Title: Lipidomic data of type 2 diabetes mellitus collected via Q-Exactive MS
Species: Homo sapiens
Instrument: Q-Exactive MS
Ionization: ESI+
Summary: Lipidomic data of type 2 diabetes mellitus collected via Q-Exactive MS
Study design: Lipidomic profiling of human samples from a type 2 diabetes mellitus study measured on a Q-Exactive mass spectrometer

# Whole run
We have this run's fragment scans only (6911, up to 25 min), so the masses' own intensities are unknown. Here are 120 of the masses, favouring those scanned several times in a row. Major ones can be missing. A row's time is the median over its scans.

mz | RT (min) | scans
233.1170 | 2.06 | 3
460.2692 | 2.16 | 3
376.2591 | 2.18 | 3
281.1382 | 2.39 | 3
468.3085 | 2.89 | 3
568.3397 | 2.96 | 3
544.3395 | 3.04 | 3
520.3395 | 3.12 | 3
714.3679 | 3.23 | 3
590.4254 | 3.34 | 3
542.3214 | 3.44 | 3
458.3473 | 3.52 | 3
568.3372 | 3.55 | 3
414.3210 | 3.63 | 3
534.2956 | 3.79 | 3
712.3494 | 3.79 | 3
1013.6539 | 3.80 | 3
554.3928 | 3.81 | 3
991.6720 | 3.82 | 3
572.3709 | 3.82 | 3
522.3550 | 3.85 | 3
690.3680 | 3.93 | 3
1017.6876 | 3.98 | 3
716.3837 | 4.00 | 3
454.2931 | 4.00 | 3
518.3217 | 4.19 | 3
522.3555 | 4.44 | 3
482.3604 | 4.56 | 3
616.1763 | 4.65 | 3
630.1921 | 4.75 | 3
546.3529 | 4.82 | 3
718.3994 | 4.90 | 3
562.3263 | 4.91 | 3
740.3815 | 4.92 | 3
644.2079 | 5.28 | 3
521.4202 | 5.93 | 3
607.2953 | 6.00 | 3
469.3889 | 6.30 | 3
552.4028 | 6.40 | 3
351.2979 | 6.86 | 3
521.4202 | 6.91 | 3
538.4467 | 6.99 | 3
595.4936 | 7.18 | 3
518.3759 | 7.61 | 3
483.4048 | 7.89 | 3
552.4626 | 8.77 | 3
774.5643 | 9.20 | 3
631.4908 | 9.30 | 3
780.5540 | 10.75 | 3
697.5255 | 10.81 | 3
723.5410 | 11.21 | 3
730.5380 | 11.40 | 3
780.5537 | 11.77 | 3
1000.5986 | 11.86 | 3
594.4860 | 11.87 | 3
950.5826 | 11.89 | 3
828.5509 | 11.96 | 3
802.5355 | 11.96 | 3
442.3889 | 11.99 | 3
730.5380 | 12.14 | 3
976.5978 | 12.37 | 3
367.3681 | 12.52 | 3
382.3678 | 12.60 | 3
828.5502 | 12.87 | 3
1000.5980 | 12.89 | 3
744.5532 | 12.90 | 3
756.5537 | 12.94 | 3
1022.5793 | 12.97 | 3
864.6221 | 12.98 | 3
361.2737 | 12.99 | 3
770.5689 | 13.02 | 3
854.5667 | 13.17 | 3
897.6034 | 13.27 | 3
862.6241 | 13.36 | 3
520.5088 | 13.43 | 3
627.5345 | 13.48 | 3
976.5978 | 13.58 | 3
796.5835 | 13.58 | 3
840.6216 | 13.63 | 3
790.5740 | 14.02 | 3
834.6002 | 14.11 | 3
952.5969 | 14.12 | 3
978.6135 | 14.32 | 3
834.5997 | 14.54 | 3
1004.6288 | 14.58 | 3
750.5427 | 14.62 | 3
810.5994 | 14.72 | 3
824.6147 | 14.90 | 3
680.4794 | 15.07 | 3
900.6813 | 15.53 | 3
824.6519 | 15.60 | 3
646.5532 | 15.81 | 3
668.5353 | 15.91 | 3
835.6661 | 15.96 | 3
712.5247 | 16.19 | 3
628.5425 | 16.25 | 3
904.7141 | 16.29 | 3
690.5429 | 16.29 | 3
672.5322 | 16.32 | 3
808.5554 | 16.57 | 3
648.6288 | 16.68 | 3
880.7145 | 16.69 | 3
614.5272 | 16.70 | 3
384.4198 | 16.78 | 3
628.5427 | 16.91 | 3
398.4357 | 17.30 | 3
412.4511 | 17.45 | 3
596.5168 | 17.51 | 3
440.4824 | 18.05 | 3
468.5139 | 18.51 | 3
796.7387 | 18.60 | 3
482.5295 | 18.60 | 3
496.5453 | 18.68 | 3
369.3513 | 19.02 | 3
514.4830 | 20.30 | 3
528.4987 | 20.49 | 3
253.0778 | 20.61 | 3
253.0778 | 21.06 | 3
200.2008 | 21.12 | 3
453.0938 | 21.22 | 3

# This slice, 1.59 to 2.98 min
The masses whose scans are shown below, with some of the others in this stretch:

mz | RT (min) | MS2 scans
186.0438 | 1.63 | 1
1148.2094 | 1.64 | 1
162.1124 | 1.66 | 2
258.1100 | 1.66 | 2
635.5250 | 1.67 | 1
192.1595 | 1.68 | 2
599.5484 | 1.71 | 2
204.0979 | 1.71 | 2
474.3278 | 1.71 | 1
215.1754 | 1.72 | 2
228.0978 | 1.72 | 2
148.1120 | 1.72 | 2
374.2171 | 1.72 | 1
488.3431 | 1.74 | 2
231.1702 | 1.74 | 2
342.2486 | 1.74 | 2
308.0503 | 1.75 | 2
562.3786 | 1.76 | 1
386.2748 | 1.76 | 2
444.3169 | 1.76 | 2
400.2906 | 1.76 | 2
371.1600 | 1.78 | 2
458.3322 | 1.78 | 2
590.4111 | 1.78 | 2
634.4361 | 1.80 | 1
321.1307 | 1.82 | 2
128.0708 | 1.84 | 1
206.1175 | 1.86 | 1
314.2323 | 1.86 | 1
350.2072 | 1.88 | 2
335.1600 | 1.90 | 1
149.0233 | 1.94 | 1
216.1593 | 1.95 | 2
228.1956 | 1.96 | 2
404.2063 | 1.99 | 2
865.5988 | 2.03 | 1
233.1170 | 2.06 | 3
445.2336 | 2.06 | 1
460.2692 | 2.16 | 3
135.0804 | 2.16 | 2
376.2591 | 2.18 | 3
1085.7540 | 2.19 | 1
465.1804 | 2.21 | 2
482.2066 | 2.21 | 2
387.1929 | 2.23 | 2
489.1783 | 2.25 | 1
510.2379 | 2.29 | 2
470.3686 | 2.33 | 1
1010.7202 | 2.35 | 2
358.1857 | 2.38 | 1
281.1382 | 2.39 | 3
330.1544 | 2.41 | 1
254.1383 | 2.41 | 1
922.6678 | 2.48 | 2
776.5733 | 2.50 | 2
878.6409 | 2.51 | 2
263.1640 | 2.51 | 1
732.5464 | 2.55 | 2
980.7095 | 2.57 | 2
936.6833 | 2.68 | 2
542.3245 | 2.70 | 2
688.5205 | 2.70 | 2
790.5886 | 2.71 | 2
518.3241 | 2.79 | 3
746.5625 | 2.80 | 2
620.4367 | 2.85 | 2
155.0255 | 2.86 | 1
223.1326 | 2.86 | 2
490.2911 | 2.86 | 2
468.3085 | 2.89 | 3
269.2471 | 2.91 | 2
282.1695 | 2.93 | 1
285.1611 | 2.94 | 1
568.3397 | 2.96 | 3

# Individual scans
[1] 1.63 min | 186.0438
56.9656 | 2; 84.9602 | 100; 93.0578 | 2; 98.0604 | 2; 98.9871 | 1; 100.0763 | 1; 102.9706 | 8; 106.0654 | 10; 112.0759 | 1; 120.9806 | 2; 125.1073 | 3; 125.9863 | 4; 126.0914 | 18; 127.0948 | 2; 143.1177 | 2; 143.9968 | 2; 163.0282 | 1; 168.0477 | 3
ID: Likely calcium adduct ion: CaC6H12NO3+.

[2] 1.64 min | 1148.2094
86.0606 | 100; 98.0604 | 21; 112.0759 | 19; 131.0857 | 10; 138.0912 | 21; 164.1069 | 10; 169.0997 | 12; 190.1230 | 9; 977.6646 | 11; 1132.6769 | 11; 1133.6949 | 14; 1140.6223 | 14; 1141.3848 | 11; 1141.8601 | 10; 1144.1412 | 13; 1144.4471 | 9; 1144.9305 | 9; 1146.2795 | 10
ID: By mass alone: 131.0857 C10H11+, 112.0759 C6H10NO+, 98.0604 C5H8NO+, 86.0606 C4H8NO+.

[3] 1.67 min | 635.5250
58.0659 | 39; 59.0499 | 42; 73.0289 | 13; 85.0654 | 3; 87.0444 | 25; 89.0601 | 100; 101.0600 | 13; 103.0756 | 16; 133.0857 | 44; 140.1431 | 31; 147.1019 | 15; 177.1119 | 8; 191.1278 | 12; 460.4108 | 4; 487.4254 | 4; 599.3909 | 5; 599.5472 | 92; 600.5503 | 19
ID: By mass alone: 147.1019 C7H15O3+, 103.0756 C5H11O2+, 101.0600 C5H9O2+, 89.0601 C4H9O2+, 87.0444 C4H7O2+, 73.0289 C3H5O2+. Often a marker: 89.0601 (polyethylene glycol unit); isomers are possible.

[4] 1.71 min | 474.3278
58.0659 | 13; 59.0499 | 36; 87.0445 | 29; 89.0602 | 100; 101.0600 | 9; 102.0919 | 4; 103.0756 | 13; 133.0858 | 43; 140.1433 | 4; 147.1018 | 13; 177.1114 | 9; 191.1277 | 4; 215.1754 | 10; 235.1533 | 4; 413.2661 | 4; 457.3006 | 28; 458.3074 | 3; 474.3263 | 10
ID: C21H48NO10+; most likely C21H44O10 as [M+NH4]+. No structure assigned. Likely class: Organooxygen compounds.
Peak formulas, by exact mass:
474.3263 precursor
191.1277 C9H19O4+
147.1018 C7H15O3+
133.0858 C6H13O3+
103.0756 C5H11O2+
101.0600 C5H9O2+
89.0602 C4H9O2+
87.0445 C4H7O2+
59.0499 C3H7O+
Structure candidates for C21H44O10 [M+NH4]+, most likely first:
0.12 CCOCCOCCOCCOCCOCCOCCOCCOCCOCCOC
0.88 something else

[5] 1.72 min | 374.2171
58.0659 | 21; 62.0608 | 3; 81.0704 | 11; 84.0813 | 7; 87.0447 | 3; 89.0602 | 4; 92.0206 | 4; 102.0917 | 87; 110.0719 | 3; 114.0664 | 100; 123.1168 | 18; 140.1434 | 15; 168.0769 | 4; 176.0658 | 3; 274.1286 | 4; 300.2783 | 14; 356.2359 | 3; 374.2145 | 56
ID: By mass alone: 140.1434 C9H18N+, 123.1168 C9H15+, 114.0664 C4H8N3O+, 102.0917 C5H12NO+, 84.0813 C5H10N+, 81.0704 C6H9+.

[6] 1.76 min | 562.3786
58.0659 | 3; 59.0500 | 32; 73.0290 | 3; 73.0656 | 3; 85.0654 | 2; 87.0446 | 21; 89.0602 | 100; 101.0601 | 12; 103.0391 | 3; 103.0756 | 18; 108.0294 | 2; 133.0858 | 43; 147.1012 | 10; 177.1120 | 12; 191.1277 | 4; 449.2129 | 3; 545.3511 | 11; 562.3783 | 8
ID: C25H56NO12+; most likely C25H52O12 as [M+NH4]+. No structure assigned.
Peak formulas, by exact mass:
562.3783 precursor
177.1120 C8H17O4+
147.1012 C7H15O3+
133.0858 C6H13O3+
103.0756 C5H11O2+
101.0601 C5H9O2+
89.0602 C4H9O2+
87.0446 C4H7O2+
59.0500 C3H7O+
Structure candidates for C25H52O12 [M+NH4]+, most likely first:
0.06 CC(C)OCCOCCOCCOCCOCCOCCOCCOCCOCCOCCOCCO
0.05 CCOCCOCCOCCOCCOCCOCCOCCOCCOCCOCCOCCOC
0.04 CC(COCCOCCOCCOCCOCCO)OCC(C)OCC(C)OCCOCCOCCO (in silico)
0.85 something else

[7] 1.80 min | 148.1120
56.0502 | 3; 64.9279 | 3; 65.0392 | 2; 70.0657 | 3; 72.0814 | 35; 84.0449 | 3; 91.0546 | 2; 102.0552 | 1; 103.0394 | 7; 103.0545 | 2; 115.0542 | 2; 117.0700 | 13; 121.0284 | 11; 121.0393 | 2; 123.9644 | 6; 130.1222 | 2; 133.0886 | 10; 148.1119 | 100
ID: Composition C10H14N+; not identified further.
Peak formulas, by exact mass:
148.1119 precursor
117.0700 C9H9+ loss of CH5N
103.0545 C8H7+ loss of C2H7N
91.0546 C7H7+ loss of C3H7N
72.0814 C4H10N+ loss of C6H4
70.0657 C4H8N+ loss of C6H6
65.0392 C5H5+ loss of C5H9N
56.0502 C3H6N+ loss of C7H8
Structure candidates for C10H15NO [M+H-H2O]+, most likely first:
0.23 Ephedrine, CNC(C)C(O)c1ccccc1
0.77 something else

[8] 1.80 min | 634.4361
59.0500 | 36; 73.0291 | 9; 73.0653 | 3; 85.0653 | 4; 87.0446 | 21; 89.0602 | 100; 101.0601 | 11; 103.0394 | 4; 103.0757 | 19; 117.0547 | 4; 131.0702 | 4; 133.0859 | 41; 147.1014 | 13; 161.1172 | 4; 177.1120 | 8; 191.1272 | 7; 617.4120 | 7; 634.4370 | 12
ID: C29H64NO13+; most likely C29H60O13 as [M+NH4]+. No structure assigned.
Peak formulas, by exact mass:
634.4370 precursor
617.4120 C29H61O13+ loss of NH3
177.1120 C8H17O4+
147.1014 C7H15O3+
133.0859 C6H13O3+
131.0702 C6H11O3+
117.0547 C5H9O3+
103.0757 C5H11O2+
103.0394 C4H7O3+
101.0601 C5H9O2+
89.0602 C4H9O2+
87.0446 C4H7O2+
85.0653 C5H9O+
73.0291 C3H5O2+
59.0500 C3H7O+

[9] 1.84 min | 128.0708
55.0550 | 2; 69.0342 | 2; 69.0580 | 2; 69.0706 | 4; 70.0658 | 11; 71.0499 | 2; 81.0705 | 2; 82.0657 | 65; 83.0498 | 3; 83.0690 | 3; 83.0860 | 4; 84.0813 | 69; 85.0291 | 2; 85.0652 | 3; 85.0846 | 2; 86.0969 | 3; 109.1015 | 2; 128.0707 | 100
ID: Composition C6H10NO2+; not identified further.
Peak formulas, by exact mass:
128.0707 precursor
85.0652 C5H9O+ loss of HNCO
84.0813 C5H10N+ loss of CO2
83.0498 C5H7O+ loss of CH3NO
82.0657 C5H8N+ loss of CH2O2
70.0658 C4H8N+ loss of C2H2O2
69.0706 C5H9+ loss of CHNO2

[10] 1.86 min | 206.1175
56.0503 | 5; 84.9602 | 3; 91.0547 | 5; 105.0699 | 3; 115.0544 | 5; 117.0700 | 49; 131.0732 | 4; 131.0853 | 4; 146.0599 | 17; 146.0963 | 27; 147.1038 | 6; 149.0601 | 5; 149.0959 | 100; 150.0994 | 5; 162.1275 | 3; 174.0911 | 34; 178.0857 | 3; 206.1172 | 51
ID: Composition C12H16NO2+; not identified further.
Peak formulas, by exact mass:
206.1172 precursor
174.0911 C11H12NO+ loss of CH4O
149.0959 C10H13O+ loss of C2H3NO
149.0601 C9H9O2+ loss of C3H7N
146.0963 C10H12N+ loss of C2H4O2
146.0599 C9H8NO+ loss of C3H8O
117.0700 C9H9+ loss of C3H7NO2
115.0544 C9H7+ loss of C3H9NO2
91.0547 C7H7+
56.0503 C3H6N+

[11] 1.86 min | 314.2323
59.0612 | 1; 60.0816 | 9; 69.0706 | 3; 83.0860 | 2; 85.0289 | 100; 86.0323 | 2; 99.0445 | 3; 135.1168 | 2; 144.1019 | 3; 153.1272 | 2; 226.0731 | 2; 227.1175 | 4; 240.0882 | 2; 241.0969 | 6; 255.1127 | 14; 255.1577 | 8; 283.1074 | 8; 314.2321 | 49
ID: Composition C17H32NO4+; not identified further. Likely class: Fatty Acyls.
Peak formulas, by exact mass:
314.2321 precursor
85.0289 C4H5O2+
60.0816 C3H10N+

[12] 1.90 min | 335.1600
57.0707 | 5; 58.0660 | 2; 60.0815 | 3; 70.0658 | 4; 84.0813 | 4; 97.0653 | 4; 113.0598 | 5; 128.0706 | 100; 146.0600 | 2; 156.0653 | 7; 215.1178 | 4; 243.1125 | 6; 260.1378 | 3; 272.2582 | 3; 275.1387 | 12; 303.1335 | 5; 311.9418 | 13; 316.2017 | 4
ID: C17H23N2O5+; most likely C17H22N2O5 as [M+H]+. No structure assigned. Likely class: Carboxylic acids and derivatives.
Peak formulas, by exact mass:
156.0653 C7H10NO3+
128.0706 C6H10NO2+
113.0598 C6H9O2+
97.0653 C6H9O+
57.0707 C4H9+
Structure candidates for C17H22N2O5 [M+H]+, most likely first:
0.32 COC(=O)C(Cc1ccccc1)NC(=O)N1CCCC1C(=O)OC
0.68 something else

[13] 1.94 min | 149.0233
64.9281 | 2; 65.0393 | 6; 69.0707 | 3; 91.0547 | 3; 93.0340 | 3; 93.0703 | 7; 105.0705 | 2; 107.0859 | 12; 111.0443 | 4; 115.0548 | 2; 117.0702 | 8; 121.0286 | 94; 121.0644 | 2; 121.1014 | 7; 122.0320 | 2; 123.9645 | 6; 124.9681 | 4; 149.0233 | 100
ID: Composition C8H5O3+; not identified further.
Peak formulas, by exact mass:
149.0233 precursor
121.0286 C7H5O2+ loss of CO
65.0393 C5H5+ loss of C3O3

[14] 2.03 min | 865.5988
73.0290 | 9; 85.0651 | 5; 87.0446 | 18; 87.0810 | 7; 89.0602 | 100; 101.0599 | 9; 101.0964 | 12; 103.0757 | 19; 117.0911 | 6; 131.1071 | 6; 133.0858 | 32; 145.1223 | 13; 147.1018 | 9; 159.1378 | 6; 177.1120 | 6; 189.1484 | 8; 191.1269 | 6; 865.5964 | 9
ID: By mass alone: 147.1018 C7H15O3+, 145.1223 C8H17O2+, 133.0858 C6H13O3+, 131.1071 C7H15O2+, 117.0911 C6H13O2+, 103.0757 C5H11O2+, 101.0964 C6H13O+, 101.0599 C5H9O2+, 89.0602 C4H9O2+, 87.0810 C5H11O+, 87.0446 C4H7O2+, 85.0651 C5H9O+, 73.0290 C3H5O2+. Often a marker: 133.0858 (polyethylene glycol unit), 89.0602 (polyethylene glycol unit); isomers are possible.

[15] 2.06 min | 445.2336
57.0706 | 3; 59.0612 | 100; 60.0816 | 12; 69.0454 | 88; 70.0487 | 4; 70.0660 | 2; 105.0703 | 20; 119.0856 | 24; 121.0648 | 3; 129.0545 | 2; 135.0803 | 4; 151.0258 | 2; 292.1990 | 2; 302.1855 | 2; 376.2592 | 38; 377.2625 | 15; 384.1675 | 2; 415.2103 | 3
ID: Composition C24H33N2O6+; not identified further. This ion alone may not settle the call.
Peak formulas, by exact mass:
119.0856 C9H11+
105.0703 C8H9+
69.0454 C3H5N2+
60.0816 C3H10N+
59.0612 C2H7N2+

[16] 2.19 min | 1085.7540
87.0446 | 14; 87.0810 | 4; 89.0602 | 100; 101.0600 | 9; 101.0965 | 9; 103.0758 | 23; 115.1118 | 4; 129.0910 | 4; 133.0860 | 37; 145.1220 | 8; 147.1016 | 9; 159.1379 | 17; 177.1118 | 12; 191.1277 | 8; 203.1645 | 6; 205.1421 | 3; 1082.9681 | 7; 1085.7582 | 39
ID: By mass alone: 147.1016 C7H15O3+, 133.0860 C6H13O3+, 103.0758 C5H11O2+, 101.0965 C6H13O+, 101.0600 C5H9O2+, 89.0602 C4H9O2+, 87.0446 C4H7O2+. Often a marker: 133.0860 (polyethylene glycol unit), 89.0602 (polyethylene glycol unit); isomers are possible.

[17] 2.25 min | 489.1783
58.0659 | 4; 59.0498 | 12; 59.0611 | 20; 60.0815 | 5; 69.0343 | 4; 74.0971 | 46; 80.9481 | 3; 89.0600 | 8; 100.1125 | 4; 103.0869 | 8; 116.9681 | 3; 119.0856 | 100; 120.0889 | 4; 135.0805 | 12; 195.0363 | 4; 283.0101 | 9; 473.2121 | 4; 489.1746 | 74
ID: Tentative formulas, best first: C24H30N2O7P+ 0.40. By mass alone: 135.0805 C9H11O+, 119.0856 C9H11+, 103.0869 C4H11N2O+, 89.0600 C4H9O2+, 74.0971 C4H12N+.

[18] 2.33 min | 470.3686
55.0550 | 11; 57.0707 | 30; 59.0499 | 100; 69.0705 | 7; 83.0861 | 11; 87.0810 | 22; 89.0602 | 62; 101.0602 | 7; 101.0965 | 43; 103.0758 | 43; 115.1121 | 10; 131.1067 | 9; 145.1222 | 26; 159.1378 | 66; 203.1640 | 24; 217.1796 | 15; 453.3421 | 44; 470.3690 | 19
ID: C23H52NO8+; most likely C23H48O8 as [M+NH4]+. No structure assigned.
Peak formulas, by exact mass:
470.3690 precursor
217.1796 C12H25O3+
203.1640 C11H23O3+
159.1378 C9H19O2+
145.1222 C8H17O2+
131.1067 C7H15O2+
115.1121 C7H15O+
103.0758 C5H11O2+
101.0965 C6H13O+
101.0602 C5H9O2+
89.0602 C4H9O2+
87.0810 C5H11O+
83.0861 C6H11+
69.0705 C5H9+
59.0499 C3H7O+
57.0707 C4H9+
55.0550 C4H7+
Structure candidates for C23H48O8 [M+NH4]+, most likely first:
0.08 CCCCOCCCOCCOCCOCCOCCOCCOCCOCCCC (in silico)
0.04 CCCCCOCCOCCOCCOCCOCCOCCOCCOCCCC
0.88 something else

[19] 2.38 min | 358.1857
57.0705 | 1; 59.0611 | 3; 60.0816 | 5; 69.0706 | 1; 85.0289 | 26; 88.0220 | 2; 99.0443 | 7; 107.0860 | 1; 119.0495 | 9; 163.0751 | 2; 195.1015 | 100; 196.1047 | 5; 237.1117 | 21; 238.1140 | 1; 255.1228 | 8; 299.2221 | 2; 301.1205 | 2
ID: Composition C17H28NO7+; not identified further.
Peak formulas, by exact mass:
255.1228 C13H19O5+
195.1015 C11H15O3+
119.0495 C8H7O+
99.0443 C5H7O2+
85.0289 C4H5O2+

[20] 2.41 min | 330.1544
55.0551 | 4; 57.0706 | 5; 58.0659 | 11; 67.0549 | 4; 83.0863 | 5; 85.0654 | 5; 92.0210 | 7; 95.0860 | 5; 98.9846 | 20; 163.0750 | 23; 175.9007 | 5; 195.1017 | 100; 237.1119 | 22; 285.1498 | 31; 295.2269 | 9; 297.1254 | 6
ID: C15H24NO7+; most likely C15H20O7 as [M+NH4]+. No structure assigned.
Peak formulas, by exact mass:
237.1119 C13H17O4+ loss of C2H7NO3
195.1017 C11H15O3+
163.0750 C10H11O2+
95.0860 C7H11+
85.0654 C5H9O+
83.0863 C6H11+
67.0549 C5H7+
57.0706 C4H9+

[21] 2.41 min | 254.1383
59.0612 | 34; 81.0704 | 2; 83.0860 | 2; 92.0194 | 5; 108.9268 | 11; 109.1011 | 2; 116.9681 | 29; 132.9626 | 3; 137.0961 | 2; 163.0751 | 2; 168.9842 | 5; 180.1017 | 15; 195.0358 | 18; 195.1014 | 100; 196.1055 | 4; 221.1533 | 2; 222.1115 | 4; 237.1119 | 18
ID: Composition C13H20NO4+; not identified further.
Peak formulas, by exact mass:
237.1119 C13H17O4+ loss of NH3
195.1014 C11H15O3+ loss of C2H5NO
180.1017 C10H14NO2+ loss of C3H6O2

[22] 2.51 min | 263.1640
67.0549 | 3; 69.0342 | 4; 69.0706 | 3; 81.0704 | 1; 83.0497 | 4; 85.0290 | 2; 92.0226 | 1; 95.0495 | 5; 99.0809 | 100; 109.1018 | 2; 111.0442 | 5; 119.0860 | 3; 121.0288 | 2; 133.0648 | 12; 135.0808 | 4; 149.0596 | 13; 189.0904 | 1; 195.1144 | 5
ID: C16H23O3+; most likely C16H22O3 as [M+H]+. No structure assigned.
Peak formulas, by exact mass:
149.0596 C9H9O2+
133.0648 C9H9O+
111.0442 C6H7O2+
99.0809 C6H11O+
95.0495 C6H7O+

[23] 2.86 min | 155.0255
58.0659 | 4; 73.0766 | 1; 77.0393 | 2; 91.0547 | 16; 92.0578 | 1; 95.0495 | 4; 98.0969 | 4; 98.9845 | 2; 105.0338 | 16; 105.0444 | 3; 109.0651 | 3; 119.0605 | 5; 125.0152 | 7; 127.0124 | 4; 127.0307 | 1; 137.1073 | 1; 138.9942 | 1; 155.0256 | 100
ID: C8H8ClO+; most likely C8H7ClO as [M+H]+. No structure assigned.
Peak formulas, by exact mass:
155.0256 precursor
138.9942 C7H4ClO+ loss of CH4
127.0307 C7H8Cl+ loss of CO
125.0152 C7H6Cl+ loss of CH2O
105.0338 C7H5O+ loss of CH3Cl
95.0495 C6H7O+ loss of C2HCl
91.0547 C7H7+ loss of CHClO
77.0393 C6H5+ loss of C2H3ClO
Structure candidates for C8H7ClO [M+H]+, most likely first:
0.35 Phenacyl chloride, O=C(CCl)c1ccccc1
0.03 1-(2-chlorophenyl)ethanone, CC(=O)c1ccccc1Cl
0.62 something else

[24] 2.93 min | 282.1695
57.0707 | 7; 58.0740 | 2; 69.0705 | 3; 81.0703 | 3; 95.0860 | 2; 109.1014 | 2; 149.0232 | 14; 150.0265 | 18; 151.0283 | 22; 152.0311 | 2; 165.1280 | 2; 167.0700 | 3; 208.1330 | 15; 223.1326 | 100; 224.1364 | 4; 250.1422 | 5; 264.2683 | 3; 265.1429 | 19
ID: Composition C15H24NO4+; not identified further.
Peak formulas, by exact mass:
223.1326 C13H19O3+ loss of C2H5NO
208.1330 C12H18NO2+ loss of C3H6O2
149.0232 C8H5O3+
57.0707 C4H9+

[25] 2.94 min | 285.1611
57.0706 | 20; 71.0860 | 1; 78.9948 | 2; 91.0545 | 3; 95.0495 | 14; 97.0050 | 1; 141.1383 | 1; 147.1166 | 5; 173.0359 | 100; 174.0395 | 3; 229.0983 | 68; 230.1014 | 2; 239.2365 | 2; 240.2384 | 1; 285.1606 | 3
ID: Tentative composition C15H26O3P+. The call may need more than this one scan.
Peak formulas, by exact mass:
285.1606 precursor
173.0359 C7H10O3P+
147.1166 C11H15+
57.0706 C4H9+

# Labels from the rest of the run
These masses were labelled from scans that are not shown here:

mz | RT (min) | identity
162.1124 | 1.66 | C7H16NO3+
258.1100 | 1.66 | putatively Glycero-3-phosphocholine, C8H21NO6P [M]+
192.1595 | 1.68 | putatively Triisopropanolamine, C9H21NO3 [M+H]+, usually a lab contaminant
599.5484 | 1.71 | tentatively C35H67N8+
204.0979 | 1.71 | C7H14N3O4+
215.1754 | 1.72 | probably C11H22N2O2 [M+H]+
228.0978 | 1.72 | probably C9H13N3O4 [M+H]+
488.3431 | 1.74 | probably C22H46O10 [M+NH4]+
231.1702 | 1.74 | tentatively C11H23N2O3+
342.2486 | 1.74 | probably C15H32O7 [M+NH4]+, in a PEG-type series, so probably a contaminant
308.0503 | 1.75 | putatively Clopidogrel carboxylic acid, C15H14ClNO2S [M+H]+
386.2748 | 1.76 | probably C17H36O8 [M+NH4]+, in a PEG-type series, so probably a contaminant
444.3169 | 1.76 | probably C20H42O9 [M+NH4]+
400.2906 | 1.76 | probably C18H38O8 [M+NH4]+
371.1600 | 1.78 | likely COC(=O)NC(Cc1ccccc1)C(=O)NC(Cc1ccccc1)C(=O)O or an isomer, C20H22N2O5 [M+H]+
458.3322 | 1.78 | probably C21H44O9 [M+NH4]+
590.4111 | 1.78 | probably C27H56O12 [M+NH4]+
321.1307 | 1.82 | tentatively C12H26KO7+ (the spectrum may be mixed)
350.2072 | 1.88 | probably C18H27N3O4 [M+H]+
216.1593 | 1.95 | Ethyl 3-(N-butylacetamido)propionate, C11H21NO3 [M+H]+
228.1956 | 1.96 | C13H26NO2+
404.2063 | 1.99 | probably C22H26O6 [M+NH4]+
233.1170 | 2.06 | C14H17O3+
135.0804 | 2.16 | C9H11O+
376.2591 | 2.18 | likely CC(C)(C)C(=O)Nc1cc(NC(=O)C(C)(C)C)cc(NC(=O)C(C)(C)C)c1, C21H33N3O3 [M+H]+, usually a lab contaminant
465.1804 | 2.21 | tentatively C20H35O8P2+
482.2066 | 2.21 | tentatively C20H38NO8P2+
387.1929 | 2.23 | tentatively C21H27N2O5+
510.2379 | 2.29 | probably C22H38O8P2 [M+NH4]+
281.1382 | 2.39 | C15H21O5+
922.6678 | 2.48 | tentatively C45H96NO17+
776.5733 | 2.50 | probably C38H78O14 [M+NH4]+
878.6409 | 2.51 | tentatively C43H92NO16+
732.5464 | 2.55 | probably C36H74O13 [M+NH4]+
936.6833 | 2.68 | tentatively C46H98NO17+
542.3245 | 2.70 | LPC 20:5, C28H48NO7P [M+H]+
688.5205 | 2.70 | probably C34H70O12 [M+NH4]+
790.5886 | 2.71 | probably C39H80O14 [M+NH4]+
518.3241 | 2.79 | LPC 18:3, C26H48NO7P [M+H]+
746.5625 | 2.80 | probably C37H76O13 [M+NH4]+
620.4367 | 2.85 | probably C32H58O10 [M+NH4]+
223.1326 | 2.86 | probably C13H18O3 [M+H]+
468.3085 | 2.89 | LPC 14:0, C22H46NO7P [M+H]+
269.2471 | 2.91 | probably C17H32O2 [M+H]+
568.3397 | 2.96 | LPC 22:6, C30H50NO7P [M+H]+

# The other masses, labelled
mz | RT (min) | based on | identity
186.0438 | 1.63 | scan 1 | probably a calcium adduct ion
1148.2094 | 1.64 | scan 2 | unlabelled
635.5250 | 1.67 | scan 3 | unlabelled
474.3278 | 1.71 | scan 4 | probably C21H44O10 [M+NH4]+, in a PEG-type series, so probably a contaminant
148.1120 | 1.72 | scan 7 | C10H14N+
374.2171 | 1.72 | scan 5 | unlabelled
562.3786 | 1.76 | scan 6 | probably C25H52O12 [M+NH4]+, in a PEG-type series, so probably a contaminant
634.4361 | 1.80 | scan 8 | probably C29H60O13 [M+NH4]+
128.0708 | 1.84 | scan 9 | C6H10NO2+
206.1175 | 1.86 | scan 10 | C12H16NO2+
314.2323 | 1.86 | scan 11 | C17H32NO4+
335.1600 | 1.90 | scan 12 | probably C17H22N2O5 [M+H]+
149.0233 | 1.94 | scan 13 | C8H5O3+
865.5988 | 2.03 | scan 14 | unlabelled
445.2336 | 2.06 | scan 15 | probably C24H33N2O6+
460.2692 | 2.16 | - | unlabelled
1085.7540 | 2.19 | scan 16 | unlabelled
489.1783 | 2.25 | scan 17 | unlabelled
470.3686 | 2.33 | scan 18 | probably C23H48O8 [M+NH4]+
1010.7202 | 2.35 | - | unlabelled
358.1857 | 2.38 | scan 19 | C17H28NO7+
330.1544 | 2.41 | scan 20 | probably C15H20O7 [M+NH4]+
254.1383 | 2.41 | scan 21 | C13H20NO4+
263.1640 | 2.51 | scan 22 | probably C16H22O3 [M+H]+
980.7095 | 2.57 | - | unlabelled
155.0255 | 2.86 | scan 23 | probably C8H7ClO [M+H]+
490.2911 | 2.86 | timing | probably [M+Na]+ of the molecule that gives 468.3085 (LPC 14:0)
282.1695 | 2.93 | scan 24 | C15H24NO4+
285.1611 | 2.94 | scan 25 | tentatively C15H26O3P+

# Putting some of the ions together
- At 2.89 min, 2 masses probably come from one molecule, LPC 14:0 (C22H46NO7P): 468.3085 [M+H]+ and 490.2911 [M+Na]+.